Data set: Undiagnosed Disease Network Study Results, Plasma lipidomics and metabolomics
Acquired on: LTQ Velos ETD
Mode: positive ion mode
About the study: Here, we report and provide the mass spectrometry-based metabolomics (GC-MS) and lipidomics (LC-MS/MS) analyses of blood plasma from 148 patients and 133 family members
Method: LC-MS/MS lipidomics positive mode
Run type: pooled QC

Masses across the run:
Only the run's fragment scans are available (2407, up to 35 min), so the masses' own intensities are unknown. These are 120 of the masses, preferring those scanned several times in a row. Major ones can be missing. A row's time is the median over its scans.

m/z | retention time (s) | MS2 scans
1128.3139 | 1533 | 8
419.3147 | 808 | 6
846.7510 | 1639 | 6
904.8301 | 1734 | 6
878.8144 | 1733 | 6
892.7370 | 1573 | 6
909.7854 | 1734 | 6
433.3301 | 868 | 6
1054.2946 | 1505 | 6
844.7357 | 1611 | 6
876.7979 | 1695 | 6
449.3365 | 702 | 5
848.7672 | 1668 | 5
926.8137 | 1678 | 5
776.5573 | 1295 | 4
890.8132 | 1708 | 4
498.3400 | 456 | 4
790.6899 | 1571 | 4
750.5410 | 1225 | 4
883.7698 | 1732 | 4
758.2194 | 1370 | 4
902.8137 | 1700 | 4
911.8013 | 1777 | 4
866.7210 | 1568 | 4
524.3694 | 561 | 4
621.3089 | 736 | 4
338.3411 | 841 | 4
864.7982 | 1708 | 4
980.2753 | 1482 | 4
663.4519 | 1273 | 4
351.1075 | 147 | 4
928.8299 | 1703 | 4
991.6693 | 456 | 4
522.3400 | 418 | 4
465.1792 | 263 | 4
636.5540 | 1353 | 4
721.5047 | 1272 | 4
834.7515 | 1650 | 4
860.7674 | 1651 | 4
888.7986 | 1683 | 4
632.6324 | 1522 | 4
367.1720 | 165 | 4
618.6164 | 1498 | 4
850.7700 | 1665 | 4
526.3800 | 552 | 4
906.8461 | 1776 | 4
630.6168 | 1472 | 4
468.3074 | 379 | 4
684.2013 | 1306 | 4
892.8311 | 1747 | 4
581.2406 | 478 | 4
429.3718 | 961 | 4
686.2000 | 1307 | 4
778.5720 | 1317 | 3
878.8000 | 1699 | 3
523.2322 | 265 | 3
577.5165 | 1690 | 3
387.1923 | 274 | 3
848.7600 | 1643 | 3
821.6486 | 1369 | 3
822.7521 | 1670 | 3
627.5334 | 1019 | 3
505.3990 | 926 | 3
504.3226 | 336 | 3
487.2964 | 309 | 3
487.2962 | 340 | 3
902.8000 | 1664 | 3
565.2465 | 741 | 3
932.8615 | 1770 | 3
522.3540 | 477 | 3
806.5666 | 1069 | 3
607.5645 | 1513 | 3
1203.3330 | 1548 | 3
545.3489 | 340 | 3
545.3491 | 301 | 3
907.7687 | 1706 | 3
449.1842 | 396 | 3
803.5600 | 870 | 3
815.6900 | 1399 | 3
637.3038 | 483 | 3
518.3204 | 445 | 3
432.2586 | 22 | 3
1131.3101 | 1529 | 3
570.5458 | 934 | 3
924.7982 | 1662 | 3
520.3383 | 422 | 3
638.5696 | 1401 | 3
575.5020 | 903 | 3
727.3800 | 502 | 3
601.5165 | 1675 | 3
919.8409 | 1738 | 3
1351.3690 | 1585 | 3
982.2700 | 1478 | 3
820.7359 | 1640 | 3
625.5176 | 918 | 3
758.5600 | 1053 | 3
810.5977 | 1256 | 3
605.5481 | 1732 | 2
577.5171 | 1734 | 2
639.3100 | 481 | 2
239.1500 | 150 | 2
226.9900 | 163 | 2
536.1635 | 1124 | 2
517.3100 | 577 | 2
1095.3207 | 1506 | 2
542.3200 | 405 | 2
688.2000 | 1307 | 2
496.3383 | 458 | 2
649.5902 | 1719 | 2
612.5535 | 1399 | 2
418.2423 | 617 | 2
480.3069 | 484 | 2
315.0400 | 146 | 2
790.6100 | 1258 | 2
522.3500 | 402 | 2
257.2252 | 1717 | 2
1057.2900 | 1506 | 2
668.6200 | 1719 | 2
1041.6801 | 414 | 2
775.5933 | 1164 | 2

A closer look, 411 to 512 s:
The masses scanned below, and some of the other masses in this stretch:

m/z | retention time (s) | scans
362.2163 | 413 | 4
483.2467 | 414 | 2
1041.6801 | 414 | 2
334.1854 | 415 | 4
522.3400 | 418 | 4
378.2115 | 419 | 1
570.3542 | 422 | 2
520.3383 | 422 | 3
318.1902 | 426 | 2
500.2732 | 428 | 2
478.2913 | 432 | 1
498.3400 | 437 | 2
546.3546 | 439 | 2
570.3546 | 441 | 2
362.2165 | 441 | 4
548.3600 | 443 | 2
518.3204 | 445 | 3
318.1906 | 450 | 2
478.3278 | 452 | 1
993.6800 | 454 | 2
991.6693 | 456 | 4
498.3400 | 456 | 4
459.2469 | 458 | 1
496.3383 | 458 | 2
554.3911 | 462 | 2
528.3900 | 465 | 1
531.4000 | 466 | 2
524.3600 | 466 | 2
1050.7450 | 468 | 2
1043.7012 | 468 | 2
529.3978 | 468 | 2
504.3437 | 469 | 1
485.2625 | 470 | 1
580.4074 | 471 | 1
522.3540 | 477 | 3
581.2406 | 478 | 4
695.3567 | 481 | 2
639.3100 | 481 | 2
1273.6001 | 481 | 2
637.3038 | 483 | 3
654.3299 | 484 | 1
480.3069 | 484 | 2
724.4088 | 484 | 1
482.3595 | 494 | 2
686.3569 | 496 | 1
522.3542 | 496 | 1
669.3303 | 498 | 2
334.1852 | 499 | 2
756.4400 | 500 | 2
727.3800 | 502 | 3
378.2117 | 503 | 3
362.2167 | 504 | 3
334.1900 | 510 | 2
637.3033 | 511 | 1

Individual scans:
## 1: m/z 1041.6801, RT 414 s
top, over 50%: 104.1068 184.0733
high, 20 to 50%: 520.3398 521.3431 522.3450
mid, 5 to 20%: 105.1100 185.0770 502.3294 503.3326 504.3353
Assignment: Ion formula probably C52H101N2O14P2+. The selected precursor is its M+2 isotope peak. (p = 0.67)

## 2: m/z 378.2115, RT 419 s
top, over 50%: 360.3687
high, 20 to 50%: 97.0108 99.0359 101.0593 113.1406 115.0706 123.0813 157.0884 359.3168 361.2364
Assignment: Ion formula probably C17H32NO8+. This scan alone may not settle the call.

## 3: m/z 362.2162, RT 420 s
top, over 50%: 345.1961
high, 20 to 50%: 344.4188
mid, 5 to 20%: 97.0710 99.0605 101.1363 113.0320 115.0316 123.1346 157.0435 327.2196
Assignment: Composition C17H32NO7+; not identified further. This scan alone may not settle the call.

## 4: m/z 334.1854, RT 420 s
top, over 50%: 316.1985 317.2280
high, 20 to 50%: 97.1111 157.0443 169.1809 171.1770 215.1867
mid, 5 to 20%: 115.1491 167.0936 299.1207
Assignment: Composition C15H28NO7+; not identified further. This scan alone may not settle the call.

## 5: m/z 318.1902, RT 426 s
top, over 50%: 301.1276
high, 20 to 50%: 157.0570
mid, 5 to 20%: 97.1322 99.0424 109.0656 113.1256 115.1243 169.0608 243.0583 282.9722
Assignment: Composition C15H28NO6+; not identified further. This scan alone may not settle the call. Much of the strong signal is not assigned to this ion.

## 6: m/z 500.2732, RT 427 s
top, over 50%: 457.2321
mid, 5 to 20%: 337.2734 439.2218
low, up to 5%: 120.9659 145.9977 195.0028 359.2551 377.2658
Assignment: Assigned product ions: 457.2321 C21H39NaO7P+, 439.2218 C21H37NaO6P+, 337.2734 C21H37O3+. Tentatively the lipid LPE 18:2 (C23H44NO7P, [M+Na]+). (p = 0.53)

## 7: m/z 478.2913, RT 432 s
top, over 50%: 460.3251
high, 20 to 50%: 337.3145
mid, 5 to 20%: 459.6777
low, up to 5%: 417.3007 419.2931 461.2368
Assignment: Comes out with scan 6, and the two masses fit one molecule, C23H44NO7P, as [M+Na]+ there and [M+H]+ here. So this ion is probably C23H45NO7P+.

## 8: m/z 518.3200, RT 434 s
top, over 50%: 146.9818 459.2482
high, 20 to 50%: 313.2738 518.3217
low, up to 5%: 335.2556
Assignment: Fragment formulas: 459.2482 C21H41NaO7P+, 146.9818 C2H5NaO4P+. Tentatively the lipid LPC 16:0 (C24H50NO7P, [M+Na]+). (p = 0.64)

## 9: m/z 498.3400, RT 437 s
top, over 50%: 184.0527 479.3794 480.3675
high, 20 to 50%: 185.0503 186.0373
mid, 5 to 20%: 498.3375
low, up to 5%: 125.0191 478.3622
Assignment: Ion formula probably C27H48NO7+. This scan alone may not settle the call. Much of the strong signal is not assigned to this ion.

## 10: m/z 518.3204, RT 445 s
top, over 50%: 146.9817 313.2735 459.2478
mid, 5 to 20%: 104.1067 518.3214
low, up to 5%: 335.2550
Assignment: Peaks explained: 459.2478 C21H41NaO7P+, 146.9817 C2H5NaO4P+. Tentatively the lipid LPC 16:0 (C24H50NO7P, [M+Na]+). (p = 0.64)

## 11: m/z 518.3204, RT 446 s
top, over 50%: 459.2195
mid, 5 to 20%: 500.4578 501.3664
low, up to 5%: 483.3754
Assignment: Composition C24H50NNaO7P+; not identified further. This scan alone may not settle the call. Much of the strong signal is not assigned to this ion.

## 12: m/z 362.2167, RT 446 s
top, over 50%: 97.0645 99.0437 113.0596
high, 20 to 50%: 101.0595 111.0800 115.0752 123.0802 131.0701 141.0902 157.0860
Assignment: Assigned ions: 113.0596 C6H9O2+, 99.0437 C5H7O2+, 97.0645 C6H9O+. Likely formula C17H28O7 ([M+NH4]+, ion C17H32NO7+). (p = 0.78)

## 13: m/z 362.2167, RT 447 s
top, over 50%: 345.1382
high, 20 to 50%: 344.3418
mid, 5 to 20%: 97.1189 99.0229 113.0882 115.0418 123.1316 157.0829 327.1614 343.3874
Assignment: Composition C17H32NO7+; not identified further. This scan alone may not settle the call.

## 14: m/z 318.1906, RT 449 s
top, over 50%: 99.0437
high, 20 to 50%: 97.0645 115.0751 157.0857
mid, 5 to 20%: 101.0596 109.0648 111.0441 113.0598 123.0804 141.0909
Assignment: Peaks explained: 157.0857 C8H13O3+, 115.0751 C6H11O2+, 99.0437 C5H7O2+, 97.0645 C6H9O+. Likely formula C15H24O6 ([M+NH4]+, ion C15H28NO6+). (p = 0.87).
Candidates for C15H24O6 [M+NH4]+, with the chance of each: 11% CC=COC1C(C2COC(C)(C)O2)OC2OC(C)(C)OC21; 89% something else

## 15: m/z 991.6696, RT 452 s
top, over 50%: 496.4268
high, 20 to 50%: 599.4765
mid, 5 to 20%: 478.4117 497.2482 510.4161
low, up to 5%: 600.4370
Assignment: Composition C48H101N2O14P2+; not identified further. This scan alone may not settle the call. (p = 0.96)

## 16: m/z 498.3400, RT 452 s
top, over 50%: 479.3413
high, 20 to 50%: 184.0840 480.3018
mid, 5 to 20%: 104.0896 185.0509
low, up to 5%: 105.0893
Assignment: Ion formula probably C27H48NO7+. This scan alone may not settle the call. Much of the strong signal is not assigned to this ion.

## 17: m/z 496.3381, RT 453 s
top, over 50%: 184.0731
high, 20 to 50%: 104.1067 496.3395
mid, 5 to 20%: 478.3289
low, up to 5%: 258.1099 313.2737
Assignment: Fragment formulas: 184.0731 C5H15NO4P+, 104.1067 C5H14NO+. Lipid: LPC 16:0 (C24H50NO7P, [M+H]+).

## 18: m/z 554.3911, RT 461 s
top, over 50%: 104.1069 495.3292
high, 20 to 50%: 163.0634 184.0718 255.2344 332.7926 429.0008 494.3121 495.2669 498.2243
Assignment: Ion formula probably C26H57N3O7P+. This scan alone may not settle the call. (p = 0.70)

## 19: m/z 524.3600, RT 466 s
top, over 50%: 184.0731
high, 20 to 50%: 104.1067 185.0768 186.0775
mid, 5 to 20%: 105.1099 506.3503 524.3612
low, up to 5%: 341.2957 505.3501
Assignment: Composition C26H53NO7P+; not identified further. The selected precursor is its M+2 isotope peak. (p = 0.92)

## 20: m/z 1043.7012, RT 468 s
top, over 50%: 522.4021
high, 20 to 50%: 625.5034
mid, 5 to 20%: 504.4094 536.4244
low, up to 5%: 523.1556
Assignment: Composition C52H105N2O14P2+; not identified further. This scan alone may not settle the call. Much of the strong signal is not assigned to this ion.

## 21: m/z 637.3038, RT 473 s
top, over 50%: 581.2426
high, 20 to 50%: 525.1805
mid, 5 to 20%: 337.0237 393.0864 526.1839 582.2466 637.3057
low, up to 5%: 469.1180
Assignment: Ion formula probably C33H51O8P2+. (p = 0.58).
Candidates for C33H50O8P2 [M+H]+, with the chance of each: 47% CC(C)(C)c1ccc(OP2(=O)OCC3(CO2)COP(=O)(Oc2ccc(C(C)(C)C)cc2C(C)(C)C)OC3)c(C(C)(C)C)c1; 53% something else

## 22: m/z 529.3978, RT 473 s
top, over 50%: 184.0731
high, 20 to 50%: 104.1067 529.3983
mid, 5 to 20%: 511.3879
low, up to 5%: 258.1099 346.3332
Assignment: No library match. Candidate ion formulas, none certain: C25H58N2O7P+ 0.23. Neutral losses: H2O to 511.3879. Fragments with one fitting formula: 104.1067 C5H14NO+.

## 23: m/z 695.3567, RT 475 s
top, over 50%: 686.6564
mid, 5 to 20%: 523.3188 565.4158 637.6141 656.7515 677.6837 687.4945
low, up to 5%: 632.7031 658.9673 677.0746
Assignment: Ion formula probably C35H57N2O8P2+. This ion alone may not settle the call. Much of the strong signal is not assigned to this ion.

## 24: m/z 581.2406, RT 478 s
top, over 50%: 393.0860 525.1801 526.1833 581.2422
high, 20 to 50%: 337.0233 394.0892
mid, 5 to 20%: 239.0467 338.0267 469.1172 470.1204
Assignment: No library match. Formula: undetermined. Neutral losses: C4H8 to 525.1801.

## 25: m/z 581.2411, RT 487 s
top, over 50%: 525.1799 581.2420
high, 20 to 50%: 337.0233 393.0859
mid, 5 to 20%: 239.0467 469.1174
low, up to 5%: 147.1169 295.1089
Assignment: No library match. Candidate ion formulas, none certain: C29H43O8P2+ 0.18. Neutral losses: C4H8 to 525.1799. Fragments with one fitting formula: 147.1169 C11H15+.

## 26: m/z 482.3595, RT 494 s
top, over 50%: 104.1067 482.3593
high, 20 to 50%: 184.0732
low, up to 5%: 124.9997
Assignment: Fragment formulas: 184.0732 C5H15NO4P+, 124.9997 C2H6O4P+, 104.1067 C5H14NO+. Probably LPC O-16:0, C24H52NO6P, as [M+H]+. (p = 0.84)

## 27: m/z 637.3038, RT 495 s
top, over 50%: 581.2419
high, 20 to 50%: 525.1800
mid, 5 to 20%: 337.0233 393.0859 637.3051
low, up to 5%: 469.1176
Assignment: Ion formula probably C33H51O8P2+. This ion alone may not settle the call. (p = 0.69)

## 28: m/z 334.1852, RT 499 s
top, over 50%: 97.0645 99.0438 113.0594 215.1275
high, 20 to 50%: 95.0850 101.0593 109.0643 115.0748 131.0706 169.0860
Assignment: Ion formula probably C15H28NO7+. This spectrum alone may not be enough to confirm it. (p = 0.81)

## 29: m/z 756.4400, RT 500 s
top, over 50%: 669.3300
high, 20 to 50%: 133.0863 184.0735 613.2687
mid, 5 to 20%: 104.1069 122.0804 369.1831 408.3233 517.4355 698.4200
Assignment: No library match. Formula: undetermined. Fragments with one fitting formula: 133.0863 C6H13O3+, 122.0804 C4H12NO3+, 104.1069 C5H14NO+.

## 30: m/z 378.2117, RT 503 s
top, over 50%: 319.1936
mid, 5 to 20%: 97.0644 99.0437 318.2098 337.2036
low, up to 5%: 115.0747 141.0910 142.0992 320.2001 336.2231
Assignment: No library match. Formula: undetermined. Fragments with one fitting formula: 99.0437 C5H7O2+, 97.0644 C6H9O+.

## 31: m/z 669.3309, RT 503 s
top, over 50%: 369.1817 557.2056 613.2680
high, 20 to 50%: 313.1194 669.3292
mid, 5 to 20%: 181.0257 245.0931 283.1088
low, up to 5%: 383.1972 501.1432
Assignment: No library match. Candidate ion formulas, none certain: C41H46N2NaO5+ 0.09. Neutral losses: C4H8 to 613.2680.

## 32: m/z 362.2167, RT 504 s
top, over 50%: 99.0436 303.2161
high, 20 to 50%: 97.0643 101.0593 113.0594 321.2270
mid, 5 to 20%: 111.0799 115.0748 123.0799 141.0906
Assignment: Likely formula C17H28O7 ([M+NH4]+, ion C17H32NO7+). This scan alone may not settle the call. (p = 0.75)

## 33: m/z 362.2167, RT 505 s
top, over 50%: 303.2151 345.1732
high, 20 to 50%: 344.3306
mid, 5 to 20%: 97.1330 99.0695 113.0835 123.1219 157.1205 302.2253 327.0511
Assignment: Composition C17H32NO7+; not identified further. This scan alone may not settle the call.

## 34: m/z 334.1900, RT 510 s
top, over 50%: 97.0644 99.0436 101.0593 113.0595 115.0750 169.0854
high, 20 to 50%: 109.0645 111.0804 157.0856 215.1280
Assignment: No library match. Formula: undetermined. Fragments with one fitting formula: 157.0856 C8H13O3+, 115.0750 C6H11O2+, 113.0595 C6H9O2+, 111.0804 C7H11O+, 101.0593 C5H9O2+.

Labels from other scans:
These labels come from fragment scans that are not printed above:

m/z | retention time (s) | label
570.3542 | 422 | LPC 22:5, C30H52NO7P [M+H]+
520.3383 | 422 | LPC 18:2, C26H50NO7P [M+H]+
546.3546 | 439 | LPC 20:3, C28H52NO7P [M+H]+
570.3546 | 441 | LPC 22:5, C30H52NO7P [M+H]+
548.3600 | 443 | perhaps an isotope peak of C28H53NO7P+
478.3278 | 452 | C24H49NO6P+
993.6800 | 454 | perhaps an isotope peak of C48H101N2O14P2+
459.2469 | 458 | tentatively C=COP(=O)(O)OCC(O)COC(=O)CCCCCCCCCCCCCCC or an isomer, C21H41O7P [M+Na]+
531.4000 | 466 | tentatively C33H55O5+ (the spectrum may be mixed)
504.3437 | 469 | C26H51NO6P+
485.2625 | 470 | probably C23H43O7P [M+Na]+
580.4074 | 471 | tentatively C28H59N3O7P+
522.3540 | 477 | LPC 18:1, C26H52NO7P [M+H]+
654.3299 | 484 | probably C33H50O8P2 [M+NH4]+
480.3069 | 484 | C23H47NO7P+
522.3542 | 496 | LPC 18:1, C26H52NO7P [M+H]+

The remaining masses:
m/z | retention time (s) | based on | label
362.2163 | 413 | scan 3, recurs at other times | probably C17H32NO7+ (perhaps background, or a peak's tail)
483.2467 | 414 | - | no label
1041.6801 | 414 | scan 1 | perhaps an isotope peak of C52H101N2O14P2+
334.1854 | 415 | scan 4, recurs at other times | probably C15H28NO7+ (perhaps background, or a peak's tail)
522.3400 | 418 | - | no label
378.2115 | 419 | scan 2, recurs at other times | tentatively C17H32NO8+ (perhaps background, or a peak's tail)
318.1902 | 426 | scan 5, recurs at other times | probably C15H28NO6+ (the spectrum may be mixed) (perhaps background, or a peak's tail)
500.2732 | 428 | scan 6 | tentatively LPE 18:2, C23H44NO7P [M+Na]+
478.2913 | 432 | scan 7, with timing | probably [M+H]+ of the molecule that gives 500.2732 (tentatively LPE 18:2)
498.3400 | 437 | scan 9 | tentatively C27H48NO7+ (the spectrum may be mixed)
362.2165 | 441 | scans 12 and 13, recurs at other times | probably C17H28O7 [M+NH4]+ (perhaps background, or a peak's tail)
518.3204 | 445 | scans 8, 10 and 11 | tentatively LPC 16:0, C24H50NO7P [M+Na]+
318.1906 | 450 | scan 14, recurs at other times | probably C15H24O6 [M+NH4]+ (perhaps background, or a peak's tail)
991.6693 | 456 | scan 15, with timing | probably [2M+H]+ of the molecule that gives 496.3383 (LPC 16:0)
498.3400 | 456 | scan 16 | tentatively C27H48NO7+ (the spectrum may be mixed)
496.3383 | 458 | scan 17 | LPC 16:0, C24H50NO7P [M+H]+
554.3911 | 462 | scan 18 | tentatively C26H57N3O7P+
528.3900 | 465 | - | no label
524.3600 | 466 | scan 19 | perhaps an isotope peak of C26H53NO7P+
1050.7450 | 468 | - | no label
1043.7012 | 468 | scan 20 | probably C52H105N2O14P2+ (the spectrum may be mixed)
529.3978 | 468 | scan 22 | no label
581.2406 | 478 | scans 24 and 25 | no label
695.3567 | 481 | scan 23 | tentatively C35H57N2O8P2+ (the spectrum may be mixed)
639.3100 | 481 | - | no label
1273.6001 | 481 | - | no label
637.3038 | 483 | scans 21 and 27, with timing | probably [M+H]+ of the molecule that gives 654.3299 (C33H50O8P2)
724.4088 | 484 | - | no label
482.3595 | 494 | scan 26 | likely LPC O-16:0, C24H52NO6P [M+H]+
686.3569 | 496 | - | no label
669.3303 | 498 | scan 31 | no label
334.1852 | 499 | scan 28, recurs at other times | tentatively C15H28NO7+ (perhaps background, or a peak's tail)
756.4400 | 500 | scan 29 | no label
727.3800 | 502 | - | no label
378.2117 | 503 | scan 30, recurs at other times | no label (perhaps background, or a peak's tail)
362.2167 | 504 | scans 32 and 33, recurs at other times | probably C17H28O7 [M+NH4]+ (perhaps background, or a peak's tail)
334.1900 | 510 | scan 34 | no label
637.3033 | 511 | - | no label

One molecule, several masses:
- At 428 s, 2 masses probably come from one molecule, tentatively LPE 18:2 (C23H44NO7P): 500.2732 [M+Na]+ and 478.2913 [M+H]+.
- At 458 s, 2 masses probably come from one molecule, LPC 16:0 (C24H50NO7P): 496.3383 [M+H]+ and 991.6693 [2M+H]+.
- At 484 s, 2 masses probably come from one molecule, C33H50O8P2: 654.3299 [M+NH4]+ and 637.3038 [M+H]+.